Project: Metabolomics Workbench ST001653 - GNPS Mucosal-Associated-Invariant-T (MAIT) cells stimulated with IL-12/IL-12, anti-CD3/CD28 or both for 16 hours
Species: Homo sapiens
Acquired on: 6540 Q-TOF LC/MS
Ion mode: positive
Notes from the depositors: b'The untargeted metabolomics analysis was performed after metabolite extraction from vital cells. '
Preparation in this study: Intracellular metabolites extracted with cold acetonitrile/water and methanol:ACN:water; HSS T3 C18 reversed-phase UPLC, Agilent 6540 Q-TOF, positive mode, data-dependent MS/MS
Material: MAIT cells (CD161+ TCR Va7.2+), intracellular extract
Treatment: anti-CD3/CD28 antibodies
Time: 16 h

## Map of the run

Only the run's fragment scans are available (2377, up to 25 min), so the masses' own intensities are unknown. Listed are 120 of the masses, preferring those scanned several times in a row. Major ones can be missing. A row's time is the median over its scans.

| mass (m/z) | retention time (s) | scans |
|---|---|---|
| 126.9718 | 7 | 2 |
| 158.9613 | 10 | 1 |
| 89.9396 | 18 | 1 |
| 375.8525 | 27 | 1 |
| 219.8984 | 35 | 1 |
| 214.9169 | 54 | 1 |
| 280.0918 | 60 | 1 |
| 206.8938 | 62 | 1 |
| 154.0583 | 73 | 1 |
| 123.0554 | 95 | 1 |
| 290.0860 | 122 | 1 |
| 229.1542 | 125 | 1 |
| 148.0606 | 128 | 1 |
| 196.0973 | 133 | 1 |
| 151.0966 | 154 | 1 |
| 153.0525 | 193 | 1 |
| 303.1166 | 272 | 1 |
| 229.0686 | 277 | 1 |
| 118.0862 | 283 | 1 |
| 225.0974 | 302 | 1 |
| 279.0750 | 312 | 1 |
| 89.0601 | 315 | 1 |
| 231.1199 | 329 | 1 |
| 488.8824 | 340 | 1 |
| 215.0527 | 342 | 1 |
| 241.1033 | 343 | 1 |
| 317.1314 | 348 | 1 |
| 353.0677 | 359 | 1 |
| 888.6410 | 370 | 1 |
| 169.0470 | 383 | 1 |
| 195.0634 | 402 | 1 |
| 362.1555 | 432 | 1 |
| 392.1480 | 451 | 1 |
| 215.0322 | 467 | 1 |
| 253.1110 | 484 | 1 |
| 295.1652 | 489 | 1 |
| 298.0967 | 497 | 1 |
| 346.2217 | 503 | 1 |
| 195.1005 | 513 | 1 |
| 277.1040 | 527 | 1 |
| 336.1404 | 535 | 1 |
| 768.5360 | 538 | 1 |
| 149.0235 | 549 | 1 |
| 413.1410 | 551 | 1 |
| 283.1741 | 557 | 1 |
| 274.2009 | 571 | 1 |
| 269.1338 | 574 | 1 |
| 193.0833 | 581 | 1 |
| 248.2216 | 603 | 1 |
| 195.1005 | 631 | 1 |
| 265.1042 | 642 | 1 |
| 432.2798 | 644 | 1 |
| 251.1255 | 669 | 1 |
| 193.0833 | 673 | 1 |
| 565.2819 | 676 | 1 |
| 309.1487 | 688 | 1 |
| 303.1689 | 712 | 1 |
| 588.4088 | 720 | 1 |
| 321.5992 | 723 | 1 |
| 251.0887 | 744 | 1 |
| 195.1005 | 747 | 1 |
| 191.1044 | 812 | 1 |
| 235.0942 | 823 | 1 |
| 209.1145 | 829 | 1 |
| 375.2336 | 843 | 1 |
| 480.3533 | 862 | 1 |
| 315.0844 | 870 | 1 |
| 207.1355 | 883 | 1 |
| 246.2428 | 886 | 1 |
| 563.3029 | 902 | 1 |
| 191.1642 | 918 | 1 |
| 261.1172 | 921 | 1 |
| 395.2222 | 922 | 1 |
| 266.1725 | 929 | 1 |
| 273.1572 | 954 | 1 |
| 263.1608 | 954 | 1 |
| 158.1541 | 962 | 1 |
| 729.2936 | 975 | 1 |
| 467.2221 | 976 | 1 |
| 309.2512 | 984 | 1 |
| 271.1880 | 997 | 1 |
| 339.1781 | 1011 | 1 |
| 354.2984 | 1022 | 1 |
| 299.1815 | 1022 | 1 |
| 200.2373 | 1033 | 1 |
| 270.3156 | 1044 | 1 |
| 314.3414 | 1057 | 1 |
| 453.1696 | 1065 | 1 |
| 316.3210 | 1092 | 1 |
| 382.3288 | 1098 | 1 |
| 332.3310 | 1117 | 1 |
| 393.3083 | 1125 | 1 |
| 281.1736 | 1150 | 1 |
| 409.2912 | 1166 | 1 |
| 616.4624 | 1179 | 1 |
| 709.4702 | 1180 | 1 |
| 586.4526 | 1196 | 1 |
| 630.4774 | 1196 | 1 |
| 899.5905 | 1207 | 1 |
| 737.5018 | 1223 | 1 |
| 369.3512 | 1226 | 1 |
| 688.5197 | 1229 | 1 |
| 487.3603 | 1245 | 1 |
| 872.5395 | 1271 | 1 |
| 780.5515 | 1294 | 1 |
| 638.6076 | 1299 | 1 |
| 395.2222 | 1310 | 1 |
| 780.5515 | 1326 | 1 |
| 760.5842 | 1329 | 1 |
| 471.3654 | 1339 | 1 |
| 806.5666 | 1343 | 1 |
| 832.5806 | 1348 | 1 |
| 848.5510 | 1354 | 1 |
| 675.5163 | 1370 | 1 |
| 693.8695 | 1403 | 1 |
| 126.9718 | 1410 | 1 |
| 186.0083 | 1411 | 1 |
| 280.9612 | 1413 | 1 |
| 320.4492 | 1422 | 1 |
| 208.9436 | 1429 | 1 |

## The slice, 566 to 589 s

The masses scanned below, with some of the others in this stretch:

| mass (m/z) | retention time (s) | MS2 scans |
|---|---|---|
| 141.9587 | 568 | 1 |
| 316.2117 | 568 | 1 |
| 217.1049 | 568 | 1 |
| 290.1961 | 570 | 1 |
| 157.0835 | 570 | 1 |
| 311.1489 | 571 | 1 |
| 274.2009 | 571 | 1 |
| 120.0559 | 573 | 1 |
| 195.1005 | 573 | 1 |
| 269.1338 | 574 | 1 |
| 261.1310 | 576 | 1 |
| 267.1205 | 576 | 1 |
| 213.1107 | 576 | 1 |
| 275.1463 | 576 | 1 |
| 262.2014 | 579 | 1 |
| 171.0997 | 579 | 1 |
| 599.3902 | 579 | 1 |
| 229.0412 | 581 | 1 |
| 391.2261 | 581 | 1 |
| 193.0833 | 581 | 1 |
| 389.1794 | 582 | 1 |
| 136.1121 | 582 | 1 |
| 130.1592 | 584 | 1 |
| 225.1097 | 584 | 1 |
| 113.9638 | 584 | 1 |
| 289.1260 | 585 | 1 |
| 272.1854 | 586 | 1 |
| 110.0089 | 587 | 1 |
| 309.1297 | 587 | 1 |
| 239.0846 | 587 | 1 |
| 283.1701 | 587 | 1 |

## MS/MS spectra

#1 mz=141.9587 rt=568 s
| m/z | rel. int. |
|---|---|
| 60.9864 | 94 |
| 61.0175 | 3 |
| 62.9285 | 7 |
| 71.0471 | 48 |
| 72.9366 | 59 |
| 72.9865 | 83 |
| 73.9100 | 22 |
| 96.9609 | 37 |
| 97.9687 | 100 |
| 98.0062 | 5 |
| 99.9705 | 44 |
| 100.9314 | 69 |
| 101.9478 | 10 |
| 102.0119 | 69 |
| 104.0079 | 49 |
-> Likely inorganic or metal-containing ion.

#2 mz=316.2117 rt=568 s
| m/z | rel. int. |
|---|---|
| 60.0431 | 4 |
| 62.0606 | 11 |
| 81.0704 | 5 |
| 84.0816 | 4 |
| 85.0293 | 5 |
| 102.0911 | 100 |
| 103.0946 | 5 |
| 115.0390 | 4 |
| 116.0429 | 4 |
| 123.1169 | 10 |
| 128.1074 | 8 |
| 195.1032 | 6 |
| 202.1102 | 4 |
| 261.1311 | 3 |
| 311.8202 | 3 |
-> Best ion formula, uncertain: C16H30NO5+.
Peak assignments: 128.1074 C7H14NO+ (C9H16O4 lost); 123.1169 C9H15+ (C7H15NO5 lost); 102.0911 C5H12NO+; 85.0293 C4H5O2+; 84.0816 C5H10N+; 81.0704 C6H9+; 62.0606 C2H8NO+

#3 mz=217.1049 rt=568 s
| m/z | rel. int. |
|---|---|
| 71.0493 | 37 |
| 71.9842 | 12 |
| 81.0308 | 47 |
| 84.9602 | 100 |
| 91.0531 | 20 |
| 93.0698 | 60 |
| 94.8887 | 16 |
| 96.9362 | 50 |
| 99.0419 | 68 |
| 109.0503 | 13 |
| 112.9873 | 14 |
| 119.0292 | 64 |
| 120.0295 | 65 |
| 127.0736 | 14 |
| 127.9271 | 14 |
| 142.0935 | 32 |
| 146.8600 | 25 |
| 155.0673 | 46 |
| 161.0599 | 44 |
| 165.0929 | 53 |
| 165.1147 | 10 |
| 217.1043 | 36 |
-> Low-mass fragments fit 93.0698 C7H9+.

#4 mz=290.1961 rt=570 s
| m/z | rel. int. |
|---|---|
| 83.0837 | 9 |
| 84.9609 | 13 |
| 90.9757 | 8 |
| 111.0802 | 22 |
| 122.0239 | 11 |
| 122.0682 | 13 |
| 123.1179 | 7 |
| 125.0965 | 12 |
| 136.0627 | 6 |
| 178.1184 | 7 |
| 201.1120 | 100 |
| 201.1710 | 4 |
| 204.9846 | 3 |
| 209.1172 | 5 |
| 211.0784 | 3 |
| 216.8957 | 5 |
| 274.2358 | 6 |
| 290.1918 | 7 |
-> Candidate ion formulas, none certain: C14H28NO5+ 0.51. Under C14H28NO5+: fragment formulas: 209.1172 C12H17O3+, 201.1120 C10H17O4+, 125.0965 C8H13O+, 122.0239 C6H4NO2+, 111.0802 C7H11O+.

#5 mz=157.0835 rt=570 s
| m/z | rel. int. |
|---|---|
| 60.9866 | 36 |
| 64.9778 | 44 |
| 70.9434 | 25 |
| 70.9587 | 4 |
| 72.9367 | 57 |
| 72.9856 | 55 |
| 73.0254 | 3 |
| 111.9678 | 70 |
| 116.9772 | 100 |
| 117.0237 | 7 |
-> Likely inorganic or metal-containing ion. This scan alone may not settle the call.

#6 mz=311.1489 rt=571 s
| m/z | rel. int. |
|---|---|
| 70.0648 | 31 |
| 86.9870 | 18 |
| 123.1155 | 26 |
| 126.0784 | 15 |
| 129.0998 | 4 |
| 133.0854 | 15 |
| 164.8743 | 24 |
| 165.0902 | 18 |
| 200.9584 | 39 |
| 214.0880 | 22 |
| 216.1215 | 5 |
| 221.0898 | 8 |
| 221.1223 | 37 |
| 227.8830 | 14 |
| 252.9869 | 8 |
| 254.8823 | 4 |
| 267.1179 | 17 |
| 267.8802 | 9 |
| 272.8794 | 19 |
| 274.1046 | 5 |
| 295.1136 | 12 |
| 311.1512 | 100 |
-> Losses from the precursor: C6H10O4 to 165.0902. Low-mass fragments fit 70.0648 C4H8N+.

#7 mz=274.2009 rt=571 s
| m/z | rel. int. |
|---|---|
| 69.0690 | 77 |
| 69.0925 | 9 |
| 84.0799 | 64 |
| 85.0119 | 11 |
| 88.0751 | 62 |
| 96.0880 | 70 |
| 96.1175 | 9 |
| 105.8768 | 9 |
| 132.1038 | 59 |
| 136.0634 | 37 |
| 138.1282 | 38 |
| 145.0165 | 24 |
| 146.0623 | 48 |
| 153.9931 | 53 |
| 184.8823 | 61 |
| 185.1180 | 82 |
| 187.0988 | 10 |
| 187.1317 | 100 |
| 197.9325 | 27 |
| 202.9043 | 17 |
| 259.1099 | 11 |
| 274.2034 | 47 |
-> Best ion formula, uncertain: C14H28NO4+.
Peak assignments: 274.2034 C14H28NO4+ (precursor); 187.1317 C10H19O3+ (C4H9NO lost); 185.1180 C10H17O3+ (C4H11NO lost); 138.1282 C9H16N+ (C5H12O4 lost); 88.0751 C4H10NO+ (C10H18O3 lost); 84.0799 C5H10N+ (C9H18O4 lost); 69.0690 C5H9+

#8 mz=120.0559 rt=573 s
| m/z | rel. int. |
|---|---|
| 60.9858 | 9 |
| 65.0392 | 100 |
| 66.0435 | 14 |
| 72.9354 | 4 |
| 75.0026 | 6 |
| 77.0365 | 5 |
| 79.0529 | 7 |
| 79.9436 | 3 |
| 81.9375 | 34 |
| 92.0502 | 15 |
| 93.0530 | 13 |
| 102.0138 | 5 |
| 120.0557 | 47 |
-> [M+H]+ of C6H5N3, probably Benzotriazole, c1ccc2n[nH]nc2c1. Likely class: Benzotriazoles.
Ranked candidates for C6H5N3 [M+H]+: Benzotriazole, c1ccc2n[nH]nc2c1, p=88%; none of these, p=12%
Peak assignments: 120.0557 C6H6N3+ (precursor); 65.0392 C5H5+ (CHN3 lost)

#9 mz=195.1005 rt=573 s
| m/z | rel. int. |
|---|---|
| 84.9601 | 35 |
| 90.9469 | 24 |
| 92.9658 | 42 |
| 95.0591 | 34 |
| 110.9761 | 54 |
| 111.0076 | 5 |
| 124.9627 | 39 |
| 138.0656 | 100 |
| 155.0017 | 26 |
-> Low-mass fragments fit 138.0656 C6H8N3O+, 111.0076 C5H3O3+.

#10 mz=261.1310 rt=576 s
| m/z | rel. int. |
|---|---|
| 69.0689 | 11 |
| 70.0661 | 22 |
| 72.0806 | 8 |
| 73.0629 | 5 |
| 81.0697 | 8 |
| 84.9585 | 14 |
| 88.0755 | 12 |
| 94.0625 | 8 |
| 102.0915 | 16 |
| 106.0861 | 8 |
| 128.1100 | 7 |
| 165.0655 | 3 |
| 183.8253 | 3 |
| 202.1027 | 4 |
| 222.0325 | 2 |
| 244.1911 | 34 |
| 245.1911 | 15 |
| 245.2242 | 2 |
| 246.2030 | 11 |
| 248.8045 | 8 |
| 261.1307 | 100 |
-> Low-mass fragments fit 106.0861 C4H12NO2+, 102.0915 C5H12NO+, 88.0755 C4H10NO+, 81.0697 C6H9+, 72.0806 C4H10N+, 69.0689 C5H9+.

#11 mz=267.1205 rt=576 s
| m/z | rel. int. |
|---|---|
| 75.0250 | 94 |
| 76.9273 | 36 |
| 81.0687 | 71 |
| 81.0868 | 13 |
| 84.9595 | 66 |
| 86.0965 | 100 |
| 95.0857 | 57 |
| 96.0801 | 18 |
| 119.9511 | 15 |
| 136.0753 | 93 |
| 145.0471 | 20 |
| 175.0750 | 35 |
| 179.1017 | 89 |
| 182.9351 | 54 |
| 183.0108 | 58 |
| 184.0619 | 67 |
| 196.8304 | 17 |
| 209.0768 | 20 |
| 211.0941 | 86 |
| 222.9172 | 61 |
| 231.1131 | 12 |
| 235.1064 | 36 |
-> Low-mass fragments fit 96.0801 C6H10N+, 95.0857 C7H11+, 86.0965 C5H12N+.

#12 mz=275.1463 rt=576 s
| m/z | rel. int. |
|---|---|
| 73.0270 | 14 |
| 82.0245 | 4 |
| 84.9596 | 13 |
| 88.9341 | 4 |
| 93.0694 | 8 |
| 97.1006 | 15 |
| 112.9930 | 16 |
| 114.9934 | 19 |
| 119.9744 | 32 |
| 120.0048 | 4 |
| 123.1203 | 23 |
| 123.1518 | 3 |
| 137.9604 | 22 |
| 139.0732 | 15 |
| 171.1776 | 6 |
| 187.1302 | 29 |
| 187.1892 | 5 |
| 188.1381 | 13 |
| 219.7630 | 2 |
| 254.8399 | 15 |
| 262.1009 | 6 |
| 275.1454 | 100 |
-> Low-mass fragments fit 97.1006 C7H13+, 93.0694 C7H9+.

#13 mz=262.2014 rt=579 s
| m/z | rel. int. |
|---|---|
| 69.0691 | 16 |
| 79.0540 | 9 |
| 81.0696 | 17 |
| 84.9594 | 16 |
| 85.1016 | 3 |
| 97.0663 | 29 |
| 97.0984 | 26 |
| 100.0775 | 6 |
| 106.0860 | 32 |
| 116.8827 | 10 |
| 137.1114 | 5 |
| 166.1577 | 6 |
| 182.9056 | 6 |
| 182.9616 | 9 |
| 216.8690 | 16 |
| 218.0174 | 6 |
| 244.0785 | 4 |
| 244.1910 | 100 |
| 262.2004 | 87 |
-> C13H28NO4+; most likely C13H27NO4 as [M+H]+. No structure assigned.
Peak assignments: 262.2004 C13H28NO4+ (precursor); 244.1910 C13H26NO3+ (H2O lost); 106.0860 C4H12NO2+ (C9H16O2 lost); 81.0696 C6H9+; 79.0540 C6H7+; 69.0691 C5H9+ (C8H19NO4 lost)

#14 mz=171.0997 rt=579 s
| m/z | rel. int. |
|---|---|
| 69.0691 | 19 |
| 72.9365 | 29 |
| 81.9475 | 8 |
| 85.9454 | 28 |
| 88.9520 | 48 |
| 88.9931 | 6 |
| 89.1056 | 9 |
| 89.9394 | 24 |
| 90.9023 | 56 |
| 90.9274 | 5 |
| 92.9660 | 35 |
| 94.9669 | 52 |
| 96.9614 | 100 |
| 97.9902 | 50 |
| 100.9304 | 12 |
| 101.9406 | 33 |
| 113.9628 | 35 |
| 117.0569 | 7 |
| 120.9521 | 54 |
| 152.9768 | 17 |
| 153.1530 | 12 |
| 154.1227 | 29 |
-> Low-mass fragments fit 69.0691 C5H9+.

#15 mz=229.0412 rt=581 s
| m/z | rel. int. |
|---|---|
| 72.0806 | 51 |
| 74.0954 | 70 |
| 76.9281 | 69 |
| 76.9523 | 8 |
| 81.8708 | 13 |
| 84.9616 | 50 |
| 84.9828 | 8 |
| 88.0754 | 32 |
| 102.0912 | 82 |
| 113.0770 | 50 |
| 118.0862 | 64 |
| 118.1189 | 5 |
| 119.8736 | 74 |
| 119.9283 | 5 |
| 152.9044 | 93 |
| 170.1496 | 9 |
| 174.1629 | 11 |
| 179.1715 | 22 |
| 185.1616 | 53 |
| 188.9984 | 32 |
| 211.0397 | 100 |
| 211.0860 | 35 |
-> Not annotated.

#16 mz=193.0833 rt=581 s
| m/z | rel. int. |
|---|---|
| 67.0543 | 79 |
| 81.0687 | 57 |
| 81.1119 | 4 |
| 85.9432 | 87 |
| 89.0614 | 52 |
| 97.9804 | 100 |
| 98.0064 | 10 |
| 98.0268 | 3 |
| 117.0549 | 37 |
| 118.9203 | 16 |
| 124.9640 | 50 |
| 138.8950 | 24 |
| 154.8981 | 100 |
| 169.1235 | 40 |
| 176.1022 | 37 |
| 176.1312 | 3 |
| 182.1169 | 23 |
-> Low-mass fragments fit 117.0549 C5H9O3+, 67.0543 C5H7+.

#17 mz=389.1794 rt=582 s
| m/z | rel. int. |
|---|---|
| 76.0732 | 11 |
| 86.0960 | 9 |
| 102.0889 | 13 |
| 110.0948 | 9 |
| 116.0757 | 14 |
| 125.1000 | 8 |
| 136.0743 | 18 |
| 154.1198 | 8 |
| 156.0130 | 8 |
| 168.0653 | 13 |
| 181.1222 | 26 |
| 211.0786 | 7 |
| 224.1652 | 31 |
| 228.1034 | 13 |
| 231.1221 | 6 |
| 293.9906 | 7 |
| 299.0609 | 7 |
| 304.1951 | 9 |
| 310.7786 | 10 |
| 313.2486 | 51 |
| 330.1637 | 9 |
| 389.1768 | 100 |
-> Low-mass fragments fit 86.0960 C5H12N+.

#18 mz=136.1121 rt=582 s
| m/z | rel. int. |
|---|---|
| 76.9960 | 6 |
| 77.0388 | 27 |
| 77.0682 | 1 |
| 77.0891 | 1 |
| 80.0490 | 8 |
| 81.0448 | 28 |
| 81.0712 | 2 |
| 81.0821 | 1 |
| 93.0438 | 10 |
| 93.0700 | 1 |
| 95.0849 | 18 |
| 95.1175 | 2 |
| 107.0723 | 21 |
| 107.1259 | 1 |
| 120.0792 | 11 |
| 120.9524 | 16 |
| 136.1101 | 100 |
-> Losses from the precursor: C4H8 to 80.0490, C3H9N to 77.0388. Low-mass fragments fit 95.0849 C7H11+, 80.0490 C5H6N+, 77.0388 C6H5+.

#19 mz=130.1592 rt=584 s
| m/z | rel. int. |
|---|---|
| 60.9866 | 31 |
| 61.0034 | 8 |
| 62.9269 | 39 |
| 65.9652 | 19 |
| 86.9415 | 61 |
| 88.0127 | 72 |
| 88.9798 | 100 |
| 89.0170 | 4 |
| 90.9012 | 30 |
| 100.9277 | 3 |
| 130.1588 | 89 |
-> Best ion formula, uncertain: C8H20N+. Some main peaks are unassigned, so the spectrum may be mixed.

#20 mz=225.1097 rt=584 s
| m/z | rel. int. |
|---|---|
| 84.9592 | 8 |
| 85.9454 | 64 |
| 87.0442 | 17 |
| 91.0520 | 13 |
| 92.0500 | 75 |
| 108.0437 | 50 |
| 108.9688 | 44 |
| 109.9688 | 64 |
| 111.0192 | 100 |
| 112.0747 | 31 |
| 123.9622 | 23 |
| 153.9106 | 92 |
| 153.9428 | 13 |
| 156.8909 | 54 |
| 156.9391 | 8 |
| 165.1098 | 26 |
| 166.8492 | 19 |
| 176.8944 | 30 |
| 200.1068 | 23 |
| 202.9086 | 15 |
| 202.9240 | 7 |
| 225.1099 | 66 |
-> Low-mass fragments fit 92.0500 C6H6N+, 87.0442 C4H7O2+.

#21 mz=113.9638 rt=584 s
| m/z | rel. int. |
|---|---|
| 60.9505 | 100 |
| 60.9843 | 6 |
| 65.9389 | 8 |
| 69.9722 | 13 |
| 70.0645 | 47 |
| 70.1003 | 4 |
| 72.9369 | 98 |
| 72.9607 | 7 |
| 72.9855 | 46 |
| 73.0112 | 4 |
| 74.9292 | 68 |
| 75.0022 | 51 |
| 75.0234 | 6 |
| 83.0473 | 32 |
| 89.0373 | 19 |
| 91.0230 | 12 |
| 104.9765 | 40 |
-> Likely inorganic or metal-containing ion. This scan alone may not settle the call.

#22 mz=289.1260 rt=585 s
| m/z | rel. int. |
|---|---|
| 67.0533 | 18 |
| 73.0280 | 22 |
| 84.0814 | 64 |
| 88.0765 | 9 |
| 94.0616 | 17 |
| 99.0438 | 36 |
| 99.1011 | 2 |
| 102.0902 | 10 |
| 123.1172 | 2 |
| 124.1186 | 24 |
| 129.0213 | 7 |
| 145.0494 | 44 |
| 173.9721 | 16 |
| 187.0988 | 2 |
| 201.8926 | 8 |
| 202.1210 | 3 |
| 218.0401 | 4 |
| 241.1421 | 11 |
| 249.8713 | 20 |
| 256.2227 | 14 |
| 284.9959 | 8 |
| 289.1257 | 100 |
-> Low-mass fragments fit 88.0765 C4H10NO+, 84.0814 C5H10N+, 73.0280 C3H5O2+, 67.0533 C5H7+.

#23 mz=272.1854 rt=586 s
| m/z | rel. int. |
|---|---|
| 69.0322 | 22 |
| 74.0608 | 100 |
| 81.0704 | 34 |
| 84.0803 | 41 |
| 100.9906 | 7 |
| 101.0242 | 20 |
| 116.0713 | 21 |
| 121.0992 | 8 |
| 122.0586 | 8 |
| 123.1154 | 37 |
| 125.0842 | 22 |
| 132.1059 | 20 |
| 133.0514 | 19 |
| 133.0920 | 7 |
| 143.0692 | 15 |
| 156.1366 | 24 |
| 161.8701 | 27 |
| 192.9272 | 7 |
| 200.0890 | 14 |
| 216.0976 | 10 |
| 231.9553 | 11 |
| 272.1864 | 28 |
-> C14H26NO4+; most likely C14H25NO4 as [M+H]+. No structure assigned.
Ranked candidates for C14H25NO4 [M+H]+: CC(C=O)CC(=O)OC1CC(C)(C)N(O)C(C)(C)C1, p=11%; CC1(C)CC(OC(=O)C2CCOC2)CC(C)(C)N1O, p=6%; (1-acetyloxy-2,2,6,6-tetramethylpiperidin-4-yl) propanoate, CCC(=O)OC1CC(C)(C)N(OC(C)=O)C(C)(C)C1, p=5%; none of these, p=78%
Peak assignments: 272.1864 C14H26NO4+ (precursor); 143.0692 C7H11O3+ (C7H15NO lost); 133.0514 C8H7NO+•; 116.0713 C5H10NO2+ (C9H16O2 lost); 84.0803 C5H10N+ (C9H16O4 lost); 81.0704 C6H9+ (C8H17NO4 lost); 74.0608 C3H8NO+ (C11H18O3 lost)

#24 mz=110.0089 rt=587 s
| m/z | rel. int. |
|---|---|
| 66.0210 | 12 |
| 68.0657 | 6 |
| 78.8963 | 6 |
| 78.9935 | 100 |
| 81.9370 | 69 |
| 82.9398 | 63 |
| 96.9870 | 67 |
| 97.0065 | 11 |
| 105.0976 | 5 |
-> Likely inorganic or metal-containing ion.

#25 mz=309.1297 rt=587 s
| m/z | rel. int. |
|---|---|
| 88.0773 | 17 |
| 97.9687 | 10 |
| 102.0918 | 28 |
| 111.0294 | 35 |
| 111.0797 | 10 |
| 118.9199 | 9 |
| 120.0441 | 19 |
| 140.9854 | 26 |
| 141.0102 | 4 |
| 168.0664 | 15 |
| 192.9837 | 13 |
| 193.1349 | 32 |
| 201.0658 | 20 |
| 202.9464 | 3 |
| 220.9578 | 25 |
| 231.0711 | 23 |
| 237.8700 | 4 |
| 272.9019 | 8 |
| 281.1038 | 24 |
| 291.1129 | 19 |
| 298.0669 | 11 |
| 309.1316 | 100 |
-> Low-mass fragments fit 102.0918 C5H12NO+.

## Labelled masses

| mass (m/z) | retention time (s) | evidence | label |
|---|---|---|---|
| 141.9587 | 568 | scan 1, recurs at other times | probably an inorganic or metal-containing ion (perhaps background, or a peak's tail) |
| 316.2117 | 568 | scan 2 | tentatively C16H30NO5+ |
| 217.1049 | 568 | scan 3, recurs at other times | unknown (perhaps background, or a peak's tail) |
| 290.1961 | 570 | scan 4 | unknown |
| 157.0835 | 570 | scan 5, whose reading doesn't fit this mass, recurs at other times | unknown (perhaps background, or a peak's tail) |
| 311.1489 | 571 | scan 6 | unknown |
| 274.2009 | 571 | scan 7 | tentatively C14H28NO4+ |
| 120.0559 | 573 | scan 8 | likely Benzotriazole, C6H5N3 [M+H]+, usually a lab contaminant |
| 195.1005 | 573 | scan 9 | unknown |
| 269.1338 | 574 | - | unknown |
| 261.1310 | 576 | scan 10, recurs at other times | unknown (perhaps background, or a peak's tail) |
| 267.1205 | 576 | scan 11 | unknown |
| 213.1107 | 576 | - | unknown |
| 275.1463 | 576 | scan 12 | unknown |
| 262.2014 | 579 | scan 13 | probably C13H27NO4 [M+H]+ |
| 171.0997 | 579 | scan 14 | unknown |
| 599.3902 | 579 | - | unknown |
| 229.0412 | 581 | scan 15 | unknown |
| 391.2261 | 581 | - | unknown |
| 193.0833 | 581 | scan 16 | unknown |
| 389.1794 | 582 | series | probably an ethoxylated polymer, in a series with steps of C2H4O |
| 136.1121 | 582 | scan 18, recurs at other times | unknown (perhaps background, or a peak's tail) |
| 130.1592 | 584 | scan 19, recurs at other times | tentatively C8H20N+ (the spectrum may be mixed) (perhaps background, or a peak's tail) |
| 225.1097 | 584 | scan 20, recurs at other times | unknown (perhaps background, or a peak's tail) |
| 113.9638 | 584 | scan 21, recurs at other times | probably an inorganic or metal-containing ion (perhaps background, or a peak's tail) |
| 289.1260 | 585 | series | probably an ethoxylated polymer, in a series with steps of C2H4O |
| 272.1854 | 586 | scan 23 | probably C14H25NO4 [M+H]+ |
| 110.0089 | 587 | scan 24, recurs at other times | probably an inorganic or metal-containing ion (perhaps background, or a peak's tail) |
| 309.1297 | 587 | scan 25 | unknown |
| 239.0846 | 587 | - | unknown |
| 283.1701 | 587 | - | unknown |